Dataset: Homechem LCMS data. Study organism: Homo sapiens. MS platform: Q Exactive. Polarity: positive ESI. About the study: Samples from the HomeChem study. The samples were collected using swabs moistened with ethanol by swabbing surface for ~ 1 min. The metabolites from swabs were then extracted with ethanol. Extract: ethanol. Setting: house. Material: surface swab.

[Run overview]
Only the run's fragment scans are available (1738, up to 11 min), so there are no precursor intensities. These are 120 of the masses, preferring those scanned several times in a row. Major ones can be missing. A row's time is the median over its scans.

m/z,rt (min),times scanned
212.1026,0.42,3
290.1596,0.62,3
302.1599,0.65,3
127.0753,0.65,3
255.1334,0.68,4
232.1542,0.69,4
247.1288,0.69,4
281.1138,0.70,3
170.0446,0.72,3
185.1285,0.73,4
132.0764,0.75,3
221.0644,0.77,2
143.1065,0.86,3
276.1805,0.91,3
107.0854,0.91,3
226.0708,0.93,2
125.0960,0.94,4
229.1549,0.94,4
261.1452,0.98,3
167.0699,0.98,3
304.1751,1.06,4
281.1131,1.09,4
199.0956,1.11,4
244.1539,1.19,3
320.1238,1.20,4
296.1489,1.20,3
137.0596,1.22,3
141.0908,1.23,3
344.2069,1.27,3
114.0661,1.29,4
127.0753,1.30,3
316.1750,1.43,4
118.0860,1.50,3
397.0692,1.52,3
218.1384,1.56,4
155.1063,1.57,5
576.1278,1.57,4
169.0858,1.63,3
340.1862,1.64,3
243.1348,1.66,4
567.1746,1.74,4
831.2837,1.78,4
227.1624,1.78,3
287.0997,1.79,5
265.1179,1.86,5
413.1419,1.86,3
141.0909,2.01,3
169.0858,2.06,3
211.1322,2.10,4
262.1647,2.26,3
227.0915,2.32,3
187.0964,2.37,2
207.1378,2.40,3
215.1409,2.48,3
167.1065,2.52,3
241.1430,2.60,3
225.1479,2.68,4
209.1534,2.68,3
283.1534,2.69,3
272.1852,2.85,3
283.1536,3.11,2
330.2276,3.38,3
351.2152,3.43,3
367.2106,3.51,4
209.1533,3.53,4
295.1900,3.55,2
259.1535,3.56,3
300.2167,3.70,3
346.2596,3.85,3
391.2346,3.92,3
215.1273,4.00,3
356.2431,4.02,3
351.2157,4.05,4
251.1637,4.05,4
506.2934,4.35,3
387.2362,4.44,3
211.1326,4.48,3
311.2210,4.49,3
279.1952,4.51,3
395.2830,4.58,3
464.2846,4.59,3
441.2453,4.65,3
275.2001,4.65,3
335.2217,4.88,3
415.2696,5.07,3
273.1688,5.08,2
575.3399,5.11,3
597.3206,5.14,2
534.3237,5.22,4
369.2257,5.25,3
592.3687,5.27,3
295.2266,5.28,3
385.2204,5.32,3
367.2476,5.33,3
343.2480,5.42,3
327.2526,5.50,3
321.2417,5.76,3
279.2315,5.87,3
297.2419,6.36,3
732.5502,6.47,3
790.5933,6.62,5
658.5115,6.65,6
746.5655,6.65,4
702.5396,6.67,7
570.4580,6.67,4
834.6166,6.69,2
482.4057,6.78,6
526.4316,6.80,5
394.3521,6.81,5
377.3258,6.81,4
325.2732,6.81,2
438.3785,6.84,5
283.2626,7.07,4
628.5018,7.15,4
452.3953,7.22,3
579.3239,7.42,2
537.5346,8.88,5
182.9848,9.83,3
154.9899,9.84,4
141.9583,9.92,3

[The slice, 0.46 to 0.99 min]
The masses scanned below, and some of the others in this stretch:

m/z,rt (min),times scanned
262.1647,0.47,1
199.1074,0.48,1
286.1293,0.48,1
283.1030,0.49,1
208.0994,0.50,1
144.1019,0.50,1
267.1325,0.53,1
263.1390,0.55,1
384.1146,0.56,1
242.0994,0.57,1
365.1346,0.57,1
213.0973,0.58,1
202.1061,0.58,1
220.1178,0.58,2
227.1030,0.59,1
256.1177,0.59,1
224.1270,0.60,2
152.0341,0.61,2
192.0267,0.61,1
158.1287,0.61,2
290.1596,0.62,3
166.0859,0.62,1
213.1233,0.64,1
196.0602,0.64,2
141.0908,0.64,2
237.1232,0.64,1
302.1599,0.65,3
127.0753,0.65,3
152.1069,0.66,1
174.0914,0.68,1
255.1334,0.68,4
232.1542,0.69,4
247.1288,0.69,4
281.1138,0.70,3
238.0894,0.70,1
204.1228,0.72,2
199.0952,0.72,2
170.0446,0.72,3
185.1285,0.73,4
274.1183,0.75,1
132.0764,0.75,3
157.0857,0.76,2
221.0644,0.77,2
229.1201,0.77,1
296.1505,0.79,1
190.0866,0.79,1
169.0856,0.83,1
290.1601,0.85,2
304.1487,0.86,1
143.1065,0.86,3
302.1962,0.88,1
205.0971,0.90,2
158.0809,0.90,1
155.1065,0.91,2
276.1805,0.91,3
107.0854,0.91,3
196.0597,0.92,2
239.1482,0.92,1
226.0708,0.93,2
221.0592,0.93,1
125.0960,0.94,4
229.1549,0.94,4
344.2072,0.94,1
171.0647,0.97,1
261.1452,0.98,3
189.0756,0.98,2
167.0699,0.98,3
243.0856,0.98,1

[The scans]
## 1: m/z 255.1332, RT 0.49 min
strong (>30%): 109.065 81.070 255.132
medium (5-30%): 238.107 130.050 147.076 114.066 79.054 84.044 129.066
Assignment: Composition C12H19N2O4+; not identified further. (p = 1.00). Class: Carboxylic acids and derivatives.
Annotated peaks: m/z 79.054 C6H7+ | m/z 81.070 C6H9+ | m/z 84.044 C4H6NO+ | m/z 109.065 C7H9O+ | m/z 129.066 C5H9N2O2+ | m/z 130.050 C5H8NO3+ | m/z 147.076 C5H11N2O3+ | m/z 238.107 C12H16NO4+ | m/z 255.132 C12H19N2O4+ (precursor)

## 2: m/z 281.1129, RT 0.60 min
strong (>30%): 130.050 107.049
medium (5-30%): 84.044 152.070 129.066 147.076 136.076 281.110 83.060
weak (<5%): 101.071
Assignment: Level 3: related to the [M+H]+ ion of a known compound, NC(=O)CCC(NC(=O)CCc1ccccc1)C(=O)O, with +O -CH2 (+1.9793 Da). Likely C13H16N2O5, observed as [M+H]+.
Annotated peaks: m/z 83.060 C4H7N2+ | m/z 84.044 C4H6NO+ | m/z 101.071 C4H9N2O+ | m/z 107.049 C7H7O+ | m/z 129.066 C5H9N2O2+ | m/z 130.050 C5H8NO3+ | m/z 147.076 C5H11N2O3+ | m/z 152.070 C8H10NO2+ | m/z 281.110 C13H17N2O5+ (precursor)

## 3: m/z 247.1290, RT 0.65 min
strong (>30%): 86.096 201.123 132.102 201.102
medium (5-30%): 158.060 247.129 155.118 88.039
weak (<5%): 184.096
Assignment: C10H19N2O5+; most likely C10H18N2O5 as [M+H]+. No structure assigned. (p = 0.92).
Annotated peaks: m/z 86.096 C5H12N+ | m/z 88.039 C3H6NO2+ | m/z 132.102 C6H14NO2+ | m/z 155.118 C8H15N2O+ | m/z 158.060 C10H8NO+ | m/z 184.096 C9H14NO3+ | m/z 201.123 C9H17N2O3+ | m/z 247.129 C10H19N2O5+ (precursor)
Possible structures for C10H18N2O5 [M+H]+ (probability): Asp-Ile, CCC(C)C(NC(=O)C(N)CC(=O)O)C(=O)O: 0.09 | aspartylleucine, CC(C)CC(NC(=O)C(N)CC(=O)O)C(=O)O: 0.06 | other: 0.85

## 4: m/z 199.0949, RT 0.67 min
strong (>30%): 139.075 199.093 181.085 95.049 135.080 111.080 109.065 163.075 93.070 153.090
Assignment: Neutral losses: H2O to 181.085, 2 H2O to 163.075, CH2O2 to 153.090. Small ions: 111.080 C7H11O+, 109.065 C7H9O+, 95.049 C6H7O+, 93.070 C7H9+. Formula: undetermined. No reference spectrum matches.

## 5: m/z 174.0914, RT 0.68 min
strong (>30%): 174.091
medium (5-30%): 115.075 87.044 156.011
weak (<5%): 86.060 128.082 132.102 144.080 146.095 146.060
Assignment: Ion formula probably C11H12NO+. This spectrum alone may not be enough to confirm it.

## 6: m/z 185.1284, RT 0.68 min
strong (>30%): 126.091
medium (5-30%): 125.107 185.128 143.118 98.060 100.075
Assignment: Composition C9H17N2O2+; not identified further. (p = 1.00).
Annotated peaks: m/z 98.060 C5H8NO+ | m/z 100.075 C5H10NO+ | m/z 126.091 C7H12NO+ | m/z 143.118 C7H15N2O+ | m/z 185.128 C9H17N2O2+ (precursor)

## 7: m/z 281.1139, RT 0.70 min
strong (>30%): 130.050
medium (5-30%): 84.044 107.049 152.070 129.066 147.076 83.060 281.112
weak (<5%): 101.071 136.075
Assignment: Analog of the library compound (NC(=O)CCC(NC(=O)CCc1ccccc1)C(=O)O); mass difference +1.9793, +O -CH2. Ion C13H17N2O5+, neutral C13H16N2O5.
Annotated peaks: m/z 83.060 C4H7N2+ | m/z 84.044 C4H6NO+ | m/z 101.071 C4H9N2O+ | m/z 107.049 C7H7O+ | m/z 129.066 C5H9N2O2+ | m/z 130.050 C5H8NO3+ | m/z 147.076 C5H11N2O3+ | m/z 152.070 C8H10NO2+ | m/z 281.112 C13H17N2O5+ (precursor)

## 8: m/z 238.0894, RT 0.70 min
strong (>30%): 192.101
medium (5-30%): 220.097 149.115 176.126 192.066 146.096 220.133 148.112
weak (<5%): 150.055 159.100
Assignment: Small ions: 148.112 C10H14N+, 146.096 C10H12N+. Formula: undetermined. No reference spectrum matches.

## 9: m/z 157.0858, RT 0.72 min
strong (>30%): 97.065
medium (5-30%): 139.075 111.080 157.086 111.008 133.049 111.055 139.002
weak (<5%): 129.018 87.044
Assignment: Composition C8H13O3+; not identified further. (p = 1.00).
Annotated peaks: m/z 87.044 C4H7O2+ | m/z 97.065 C6H9O+ | m/z 111.080 C7H11O+ | m/z 139.075 C8H11O2+ | m/z 157.086 C8H13O3+ (precursor)

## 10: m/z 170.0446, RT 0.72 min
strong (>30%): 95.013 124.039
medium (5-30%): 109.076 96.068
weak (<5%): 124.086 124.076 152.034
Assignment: Tentatively N-(2-furoyl)glycine, O=C(O)CNC(=O)c1ccco1 (C7H7NO4, [M+H]+). A better scan would help confirm this. (p = 0.54).
Annotated peaks: m/z 95.013 C5H3O2+ | m/z 124.039 C6H6NO2+ | m/z 152.034 C7H6NO3+
Possible structures for C7H7NO4 [M+H]+ (probability): N-(2-furoyl)glycine, O=C(O)CNC(=O)c1ccco1: 0.54 | other: 0.46

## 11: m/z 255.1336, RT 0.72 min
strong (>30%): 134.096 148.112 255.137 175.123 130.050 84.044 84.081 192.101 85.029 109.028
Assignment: Formula C12H18N2O4 ([M+H]+), rings plus double bonds: 5. No structure assigned.
Annotated peaks: m/z 84.044 C4H6NO+ | m/z 84.081 C5H10N+ | m/z 85.029 C4H5O2+ | m/z 109.028 C6H5O2+ | m/z 130.050 C5H8NO3+ | m/z 134.096 C9H12N+ | m/z 148.112 C10H14N+ | m/z 175.123 C11H15N2+ | m/z 192.101 C11H14NO2+ | m/z 255.137 C12H19N2O4+ (precursor)

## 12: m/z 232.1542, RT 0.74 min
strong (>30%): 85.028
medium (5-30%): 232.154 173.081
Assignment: Composition C11H22NO4+; not identified further. (p = 1.00).
Annotated peaks: m/z 85.028 C4H5O2+ | m/z 173.081 C8H13O4+ | m/z 232.154 C11H22NO4+ (precursor)

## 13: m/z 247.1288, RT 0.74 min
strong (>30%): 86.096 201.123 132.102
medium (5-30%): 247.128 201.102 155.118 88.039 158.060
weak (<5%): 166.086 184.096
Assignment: C10H19N2O5+; most likely C10H18N2O5 as [M+H]+. No structure assigned. (p = 0.96).
Annotated peaks: m/z 86.096 C5H12N+ | m/z 88.039 C3H6NO2+ | m/z 132.102 C6H14NO2+ | m/z 155.118 C8H15N2O+ | m/z 158.060 C10H8NO+ | m/z 166.086 C9H12NO2+ | m/z 184.096 C9H14NO3+ | m/z 201.123 C9H17N2O3+ | m/z 247.128 C10H19N2O5+ (precursor)
Possible structures for C10H18N2O5 [M+H]+ (probability): beta-Aspartylleucine, CC(C)CC(NC(=O)CC(N)C(=O)O)C(=O)O: 0.43 | Asp-Ile, CCC(C)C(NC(=O)C(N)CC(=O)O)C(=O)O: 0.03 | other: 0.54

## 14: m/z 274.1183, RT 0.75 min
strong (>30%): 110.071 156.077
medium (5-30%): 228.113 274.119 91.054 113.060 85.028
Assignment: [M+H]+ of C14H15N3O3; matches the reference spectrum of O=C(Cc1ccccc1)NC(Cc1cnc[nH]1)C(=O)O.
Annotated peaks: m/z 91.054 C7H7+ benzyl/tropylium | m/z 110.071 C5H8N3+ histidine immonium | m/z 156.077 C6H10N3O2+ (piece *NC(Cc1cnc[nH]1)C(=O)O) | m/z 228.113 C13H14N3O+ | m/z 274.119 C14H16N3O3+ (precursor)

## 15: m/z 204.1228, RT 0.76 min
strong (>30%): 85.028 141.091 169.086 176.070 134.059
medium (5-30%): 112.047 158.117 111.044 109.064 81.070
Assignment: Composition C9H18NO4+; not identified further. (p = 0.99).
Annotated peaks: m/z 81.070 C6H9+ | m/z 85.028 C4H5O2+ | m/z 109.064 C7H9O+ | m/z 111.044 C6H7O2+ | m/z 141.091 C8H13O2+ | m/z 158.117 C8H16NO2+ | m/z 169.086 C9H13O3+

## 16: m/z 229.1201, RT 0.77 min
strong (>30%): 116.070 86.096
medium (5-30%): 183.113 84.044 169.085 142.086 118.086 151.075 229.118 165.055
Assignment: Small ions: 142.086 C7H12NO2+, 116.070 C5H10NO2+, 86.096 C5H12N+, 84.044 C4H6NO+. Often a marker: 86.096 (leucine or isoleucine immonium), 84.044 (glutamate or glutamine fragment); isomers are possible. Formula: undetermined. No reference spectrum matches.

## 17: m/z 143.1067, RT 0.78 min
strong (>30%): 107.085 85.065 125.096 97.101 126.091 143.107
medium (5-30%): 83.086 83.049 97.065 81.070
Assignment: C8H15O2+; most likely C8H14O2 as [M+H]+. No structure assigned. (p = 0.79).
Annotated peaks: m/z 81.070 C6H9+ | m/z 83.049 C5H7O+ | m/z 83.086 C6H11+ | m/z 85.065 C5H9O+ | m/z 97.065 C6H9O+ | m/z 97.101 C7H13+ | m/z 107.085 C8H11+ | m/z 143.107 C8H15O2+ (precursor)

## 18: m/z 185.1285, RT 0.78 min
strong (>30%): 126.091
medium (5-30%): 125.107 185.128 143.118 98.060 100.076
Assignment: Composition C9H17N2O2+; not identified further. (p = 1.00). Class: Pyrrolidines.
Annotated peaks: m/z 98.060 C5H8NO+ | m/z 100.076 C5H10NO+ | m/z 126.091 C7H12NO+ | m/z 143.118 C7H15N2O+ | m/z 185.128 C9H17N2O2+ (precursor)

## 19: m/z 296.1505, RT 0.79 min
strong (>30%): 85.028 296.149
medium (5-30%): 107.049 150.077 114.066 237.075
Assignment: Composition C15H22NO5+; not identified further. (p = 1.00).
Annotated peaks: m/z 85.028 C4H5O2+ | m/z 107.049 C7H7O+ | m/z 237.075 C12H13O5+ | m/z 296.149 C15H22NO5+ (precursor)

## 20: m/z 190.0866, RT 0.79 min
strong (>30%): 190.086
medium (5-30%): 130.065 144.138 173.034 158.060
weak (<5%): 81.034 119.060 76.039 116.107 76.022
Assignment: C11H12NO2+; most likely C11H11NO2 as [M+H]+. No structure assigned. (p = 0.77).
Annotated peaks: m/z 76.039 C2H6NO2+ | m/z 81.034 C5H5O+ | m/z 130.065 C9H8N+ | m/z 158.060 C10H8NO+ | m/z 190.086 C11H12NO2+ (precursor)

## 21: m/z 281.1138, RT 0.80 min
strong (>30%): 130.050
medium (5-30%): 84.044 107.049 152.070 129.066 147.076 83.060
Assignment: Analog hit: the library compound | NC(=O)CCC(NC(=O)CCc1ccccc1)C(=O)O | [M+H]+ | delta +1.9793 | +O -CH2. So [M+H]+ of C13H16N2O5.
Annotated peaks: m/z 83.060 C4H7N2+ | m/z 84.044 C4H6NO+ | m/z 107.049 C7H7O+ | m/z 129.066 C5H9N2O2+ | m/z 130.050 C5H8NO3+ | m/z 147.076 C5H11N2O3+ | m/z 152.070 C8H10NO2+

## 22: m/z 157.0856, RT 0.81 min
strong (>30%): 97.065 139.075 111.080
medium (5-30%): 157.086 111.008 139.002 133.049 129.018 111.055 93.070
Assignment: Composition C8H13O3+; not identified further. A better scan would help confirm this. (p = 0.98).
Annotated peaks: m/z 93.070 C7H9+ | m/z 97.065 C6H9O+ | m/z 111.080 C7H11O+ | m/z 139.075 C8H11O2+ | m/z 157.086 C8H13O3+ (precursor)

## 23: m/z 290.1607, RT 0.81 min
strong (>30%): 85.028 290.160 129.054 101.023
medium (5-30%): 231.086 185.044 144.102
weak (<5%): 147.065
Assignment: acylcarnitine; CAR 6:1;O2; C13H23NO6; [M+H]+.
Annotated peaks: m/z 85.028 C4H5O2+ | m/z 101.023 C4H5O3+ | m/z 129.054 C6H9O3+ | m/z 144.102 C7H14NO2+ | m/z 147.065 C6H11O4+ | m/z 231.086 C10H15O6+ | m/z 290.160 C13H24NO6+ (precursor)

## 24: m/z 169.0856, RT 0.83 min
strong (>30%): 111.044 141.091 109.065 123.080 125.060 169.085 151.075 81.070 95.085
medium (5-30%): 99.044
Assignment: Composition C9H13O3+; not identified further. (p = 1.00).
Annotated peaks: m/z 81.070 C6H9+ | m/z 95.085 C7H11+ | m/z 99.044 C5H7O2+ | m/z 109.065 C7H9O+ | m/z 111.044 C6H7O2+ | m/z 123.080 C8H11O+ | m/z 125.060 C7H9O2+ | m/z 141.091 C8H13O2+ | m/z 151.075 C9H11O2+ | m/z 169.085 C9H13O3+ (precursor)

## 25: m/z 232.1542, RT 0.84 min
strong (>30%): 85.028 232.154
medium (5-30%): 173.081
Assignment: [M+H]+ of CAR 4:0, C11H21NO4 (rule-based lipid annotation).
Annotated peaks: m/z 85.028 C4H5O2+ | m/z 173.081 C8H13O4+ | m/z 232.154 C11H22NO4+ (precursor)

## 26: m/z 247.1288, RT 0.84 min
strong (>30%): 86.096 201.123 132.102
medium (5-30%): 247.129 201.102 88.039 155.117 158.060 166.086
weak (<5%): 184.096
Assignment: C10H19N2O5+; most likely C10H18N2O5 as [M+H]+. No structure assigned. (p = 0.95).
Annotated peaks: m/z 86.096 C5H12N+ | m/z 88.039 C3H6NO2+ | m/z 132.102 C6H14NO2+ | m/z 155.117 C8H15N2O+ | m/z 158.060 C10H8NO+ | m/z 166.086 C9H12NO2+ | m/z 184.096 C9H14NO3+ | m/z 201.123 C9H17N2O3+ | m/z 247.129 C10H19N2O5+ (precursor)
Possible structures for C10H18N2O5 [M+H]+ (probability): beta-Aspartylleucine, CC(C)CC(NC(=O)CC(N)C(=O)O)C(=O)O: 0.43 | Asp-Ile, CCC(C)C(NC(=O)C(N)CC(=O)O)C(=O)O: 0.03 | other: 0.54

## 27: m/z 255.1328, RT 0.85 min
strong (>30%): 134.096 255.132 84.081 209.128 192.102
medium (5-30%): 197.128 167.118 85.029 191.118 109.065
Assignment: Neutral losses: CH2O2 to 209.128, CH2O2 + H2O to 191.118. Ranked ion formulas (unconfirmed): C12H19N2O4+, score 0.87. The first would be C12H18N2O4 as [M+H]+. Assuming C12H19N2O4+: assigned product ions: 209.128 C11H17N2O2+, 197.128 C10H17N2O2+, 192.102 C11H14NO2+, 191.118 C11H15N2O+, 167.118 C9H15N2O+, 134.096 C9H12N+, 109.065 C7H9O+, 85.029 C4H5O2+, 84.081 C5H10N+. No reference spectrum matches.

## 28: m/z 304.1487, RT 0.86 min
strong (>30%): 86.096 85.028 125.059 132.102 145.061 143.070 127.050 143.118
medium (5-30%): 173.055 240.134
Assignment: C12H22N3O6+; most likely C12H21N3O6 as [M+H]+. No structure assigned. (p = 0.95).
Annotated peaks: m/z 85.028 C4H5O2+ | m/z 86.096 C5H12N+ | m/z 125.059 C7H9O2+ | m/z 127.050 C5H7N2O2+ | m/z 132.102 C6H14NO2+ | m/z 143.070 C7H11O3+ | m/z 143.118 C7H15N2O+ | m/z 145.061 C5H9N2O3+ | m/z 173.055 C6H9N2O4+ | m/z 240.134 C11H18N3O3+

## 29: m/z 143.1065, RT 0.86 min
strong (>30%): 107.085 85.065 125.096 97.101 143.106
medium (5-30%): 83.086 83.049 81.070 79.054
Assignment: C8H15O2+; most likely C8H14O2 as [M+H]+. No structure assigned. (p = 0.80).
Annotated peaks: m/z 79.054 C6H7+ | m/z 81.070 C6H9+ | m/z 83.049 C5H7O+ | m/z 83.086 C6H11+ | m/z 85.065 C5H9O+ | m/z 97.101 C7H13+ | m/z 107.085 C8H11+ | m/z 143.106 C8H15O2+ (precursor)

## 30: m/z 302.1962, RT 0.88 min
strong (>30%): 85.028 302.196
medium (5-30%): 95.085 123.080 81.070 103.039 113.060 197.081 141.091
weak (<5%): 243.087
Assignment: acylcarnitine; CAR 8:1;O; C15H27NO5; [M+H]+.
Annotated peaks: m/z 81.070 C6H9+ | m/z 85.028 C4H5O2+ | m/z 95.085 C7H11+ | m/z 103.039 C4H7O3+ | m/z 113.060 C6H9O2+ | m/z 123.080 C8H11O+ | m/z 141.091 C8H13O2+ | m/z 302.196 C15H28NO5+ (precursor)

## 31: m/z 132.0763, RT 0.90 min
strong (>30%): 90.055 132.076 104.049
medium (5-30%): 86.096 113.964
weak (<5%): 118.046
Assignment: [M+H]+ of C4H9N3O2, probably Creatine, CN(CC(=O)O)C(=N)N. (p = 0.71). Class: Carboxylic acids and derivatives.
Annotated peaks: m/z 90.055 C3H8NO2+ | m/z 132.076 C4H10N3O2+ (precursor)
Possible structures for C4H9N3O2 [M+H]+ (probability): Creatine, CN(CC(=O)O)C(=N)N: 0.71 | other: 0.29

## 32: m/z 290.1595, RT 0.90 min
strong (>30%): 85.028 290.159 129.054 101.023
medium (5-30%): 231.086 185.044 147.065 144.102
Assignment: Lipid: CAR 6:1;O2 (C13H23NO6, [M+H]+).
Annotated peaks: m/z 85.028 C4H5O2+ | m/z 101.023 C4H5O3+ | m/z 129.054 C6H9O3+ | m/z 144.102 C7H14NO2+ | m/z 147.065 C6H11O4+ | m/z 231.086 C10H15O6+ | m/z 290.159 C13H24NO6+ (precursor)

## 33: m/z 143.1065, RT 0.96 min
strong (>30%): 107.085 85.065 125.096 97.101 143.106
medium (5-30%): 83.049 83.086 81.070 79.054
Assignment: C8H15O2+; most likely C8H14O2 as [M+H]+. No structure assigned. (p = 0.80).
Annotated peaks: m/z 79.054 C6H7+ | m/z 81.070 C6H9+ | m/z 83.049 C5H7O+ | m/z 83.086 C6H11+ | m/z 85.065 C5H9O+ | m/z 97.101 C7H13+ | m/z 107.085 C8H11+ | m/z 143.106 C8H15O2+ (precursor)

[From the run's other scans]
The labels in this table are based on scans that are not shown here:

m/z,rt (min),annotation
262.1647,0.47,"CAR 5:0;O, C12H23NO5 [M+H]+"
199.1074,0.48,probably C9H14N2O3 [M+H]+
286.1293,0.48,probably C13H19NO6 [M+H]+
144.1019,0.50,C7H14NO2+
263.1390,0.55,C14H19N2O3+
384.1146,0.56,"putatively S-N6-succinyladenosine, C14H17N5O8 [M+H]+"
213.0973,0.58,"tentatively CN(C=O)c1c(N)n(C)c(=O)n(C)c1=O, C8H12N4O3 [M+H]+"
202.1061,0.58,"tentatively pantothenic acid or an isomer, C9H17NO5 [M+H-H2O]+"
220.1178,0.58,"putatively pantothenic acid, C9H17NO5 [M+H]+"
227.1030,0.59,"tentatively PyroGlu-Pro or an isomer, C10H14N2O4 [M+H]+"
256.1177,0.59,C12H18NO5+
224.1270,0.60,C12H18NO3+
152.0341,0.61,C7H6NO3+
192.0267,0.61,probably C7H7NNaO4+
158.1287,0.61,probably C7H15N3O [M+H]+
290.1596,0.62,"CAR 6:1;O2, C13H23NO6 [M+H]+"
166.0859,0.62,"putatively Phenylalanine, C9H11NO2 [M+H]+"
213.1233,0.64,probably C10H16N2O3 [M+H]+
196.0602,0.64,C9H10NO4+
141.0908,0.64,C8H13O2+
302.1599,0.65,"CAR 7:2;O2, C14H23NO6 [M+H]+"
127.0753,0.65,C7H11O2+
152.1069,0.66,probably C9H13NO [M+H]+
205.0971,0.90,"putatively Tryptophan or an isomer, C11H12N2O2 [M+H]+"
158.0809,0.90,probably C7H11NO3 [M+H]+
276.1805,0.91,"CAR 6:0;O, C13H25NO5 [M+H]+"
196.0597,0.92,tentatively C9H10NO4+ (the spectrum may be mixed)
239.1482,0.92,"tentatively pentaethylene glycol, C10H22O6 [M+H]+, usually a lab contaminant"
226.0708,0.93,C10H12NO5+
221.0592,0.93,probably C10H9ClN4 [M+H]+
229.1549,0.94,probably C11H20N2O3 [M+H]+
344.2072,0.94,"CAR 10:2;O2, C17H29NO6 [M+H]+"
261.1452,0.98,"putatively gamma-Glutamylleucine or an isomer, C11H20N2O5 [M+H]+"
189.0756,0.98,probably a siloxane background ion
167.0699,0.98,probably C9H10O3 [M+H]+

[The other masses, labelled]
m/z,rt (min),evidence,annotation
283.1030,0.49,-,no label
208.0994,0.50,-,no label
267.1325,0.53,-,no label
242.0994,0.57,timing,probably [M+Na]+ of the molecule that gives 220.1178 (putatively pantothenic acid)
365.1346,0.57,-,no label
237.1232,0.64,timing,probably [M+H-H2O]+ of the molecule that gives 255.1334 (C12H18N2O4)
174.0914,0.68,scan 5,tentatively C11H12NO+
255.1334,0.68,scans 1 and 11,probably C12H18N2O4 [M+H]+
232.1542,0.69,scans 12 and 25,"CAR 4:0, C11H21NO4 [M+H]+"
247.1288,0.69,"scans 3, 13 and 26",probably C10H18N2O5 [M+H]+
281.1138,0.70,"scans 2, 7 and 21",probably C13H16N2O5 [M+H]+
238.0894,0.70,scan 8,no label
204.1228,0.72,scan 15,C9H18NO4+
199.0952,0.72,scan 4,no label
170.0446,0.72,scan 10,"tentatively N-(2-furoyl)glycine, C7H7NO4 [M+H]+"
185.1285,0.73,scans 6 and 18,C9H17N2O2+
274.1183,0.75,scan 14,"putatively O=C(Cc1ccccc1)NC(Cc1cnc[nH]1)C(=O)O, C14H15N3O3 [M+H]+"
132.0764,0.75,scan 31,"likely Creatine, C4H9N3O2 [M+H]+"
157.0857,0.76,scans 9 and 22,C8H13O3+
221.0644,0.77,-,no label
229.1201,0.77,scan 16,no label
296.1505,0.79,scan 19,C15H22NO5+
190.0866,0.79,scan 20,probably C11H11NO2 [M+H]+
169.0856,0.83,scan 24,C9H13O3+
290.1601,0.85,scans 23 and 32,"CAR 6:1;O2, C13H23NO6 [M+H]+"
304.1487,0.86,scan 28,probably C12H21N3O6 [M+H]+
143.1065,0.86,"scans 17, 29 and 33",probably C8H14O2 [M+H]+
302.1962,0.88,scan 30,"CAR 8:1;O, C15H27NO5 [M+H]+"
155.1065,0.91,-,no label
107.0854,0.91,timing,probably [M+H-2H2O]+ of the molecule that gives 143.1065 (C8H14O2)
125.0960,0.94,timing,probably [M+H-H2O]+ of the molecule that gives 143.1065 (C8H14O2)
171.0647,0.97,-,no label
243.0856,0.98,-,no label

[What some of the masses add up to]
- At 0.58 min, 2 masses probably come from one molecule, putatively pantothenic acid (C9H17NO5): 220.1178 [M+H]+ and 242.0994 [M+Na]+.
- At 0.68 min, 2 masses probably come from one molecule, C12H18N2O4: 255.1334 [M+H]+ and 237.1232 [M+H-H2O]+.
- At 0.86 min, 3 masses probably come from one molecule, C8H14O2: 143.1065 [M+H]+, 125.0960 [M+H-H2O]+ and 107.0854 [M+H-2H2O]+.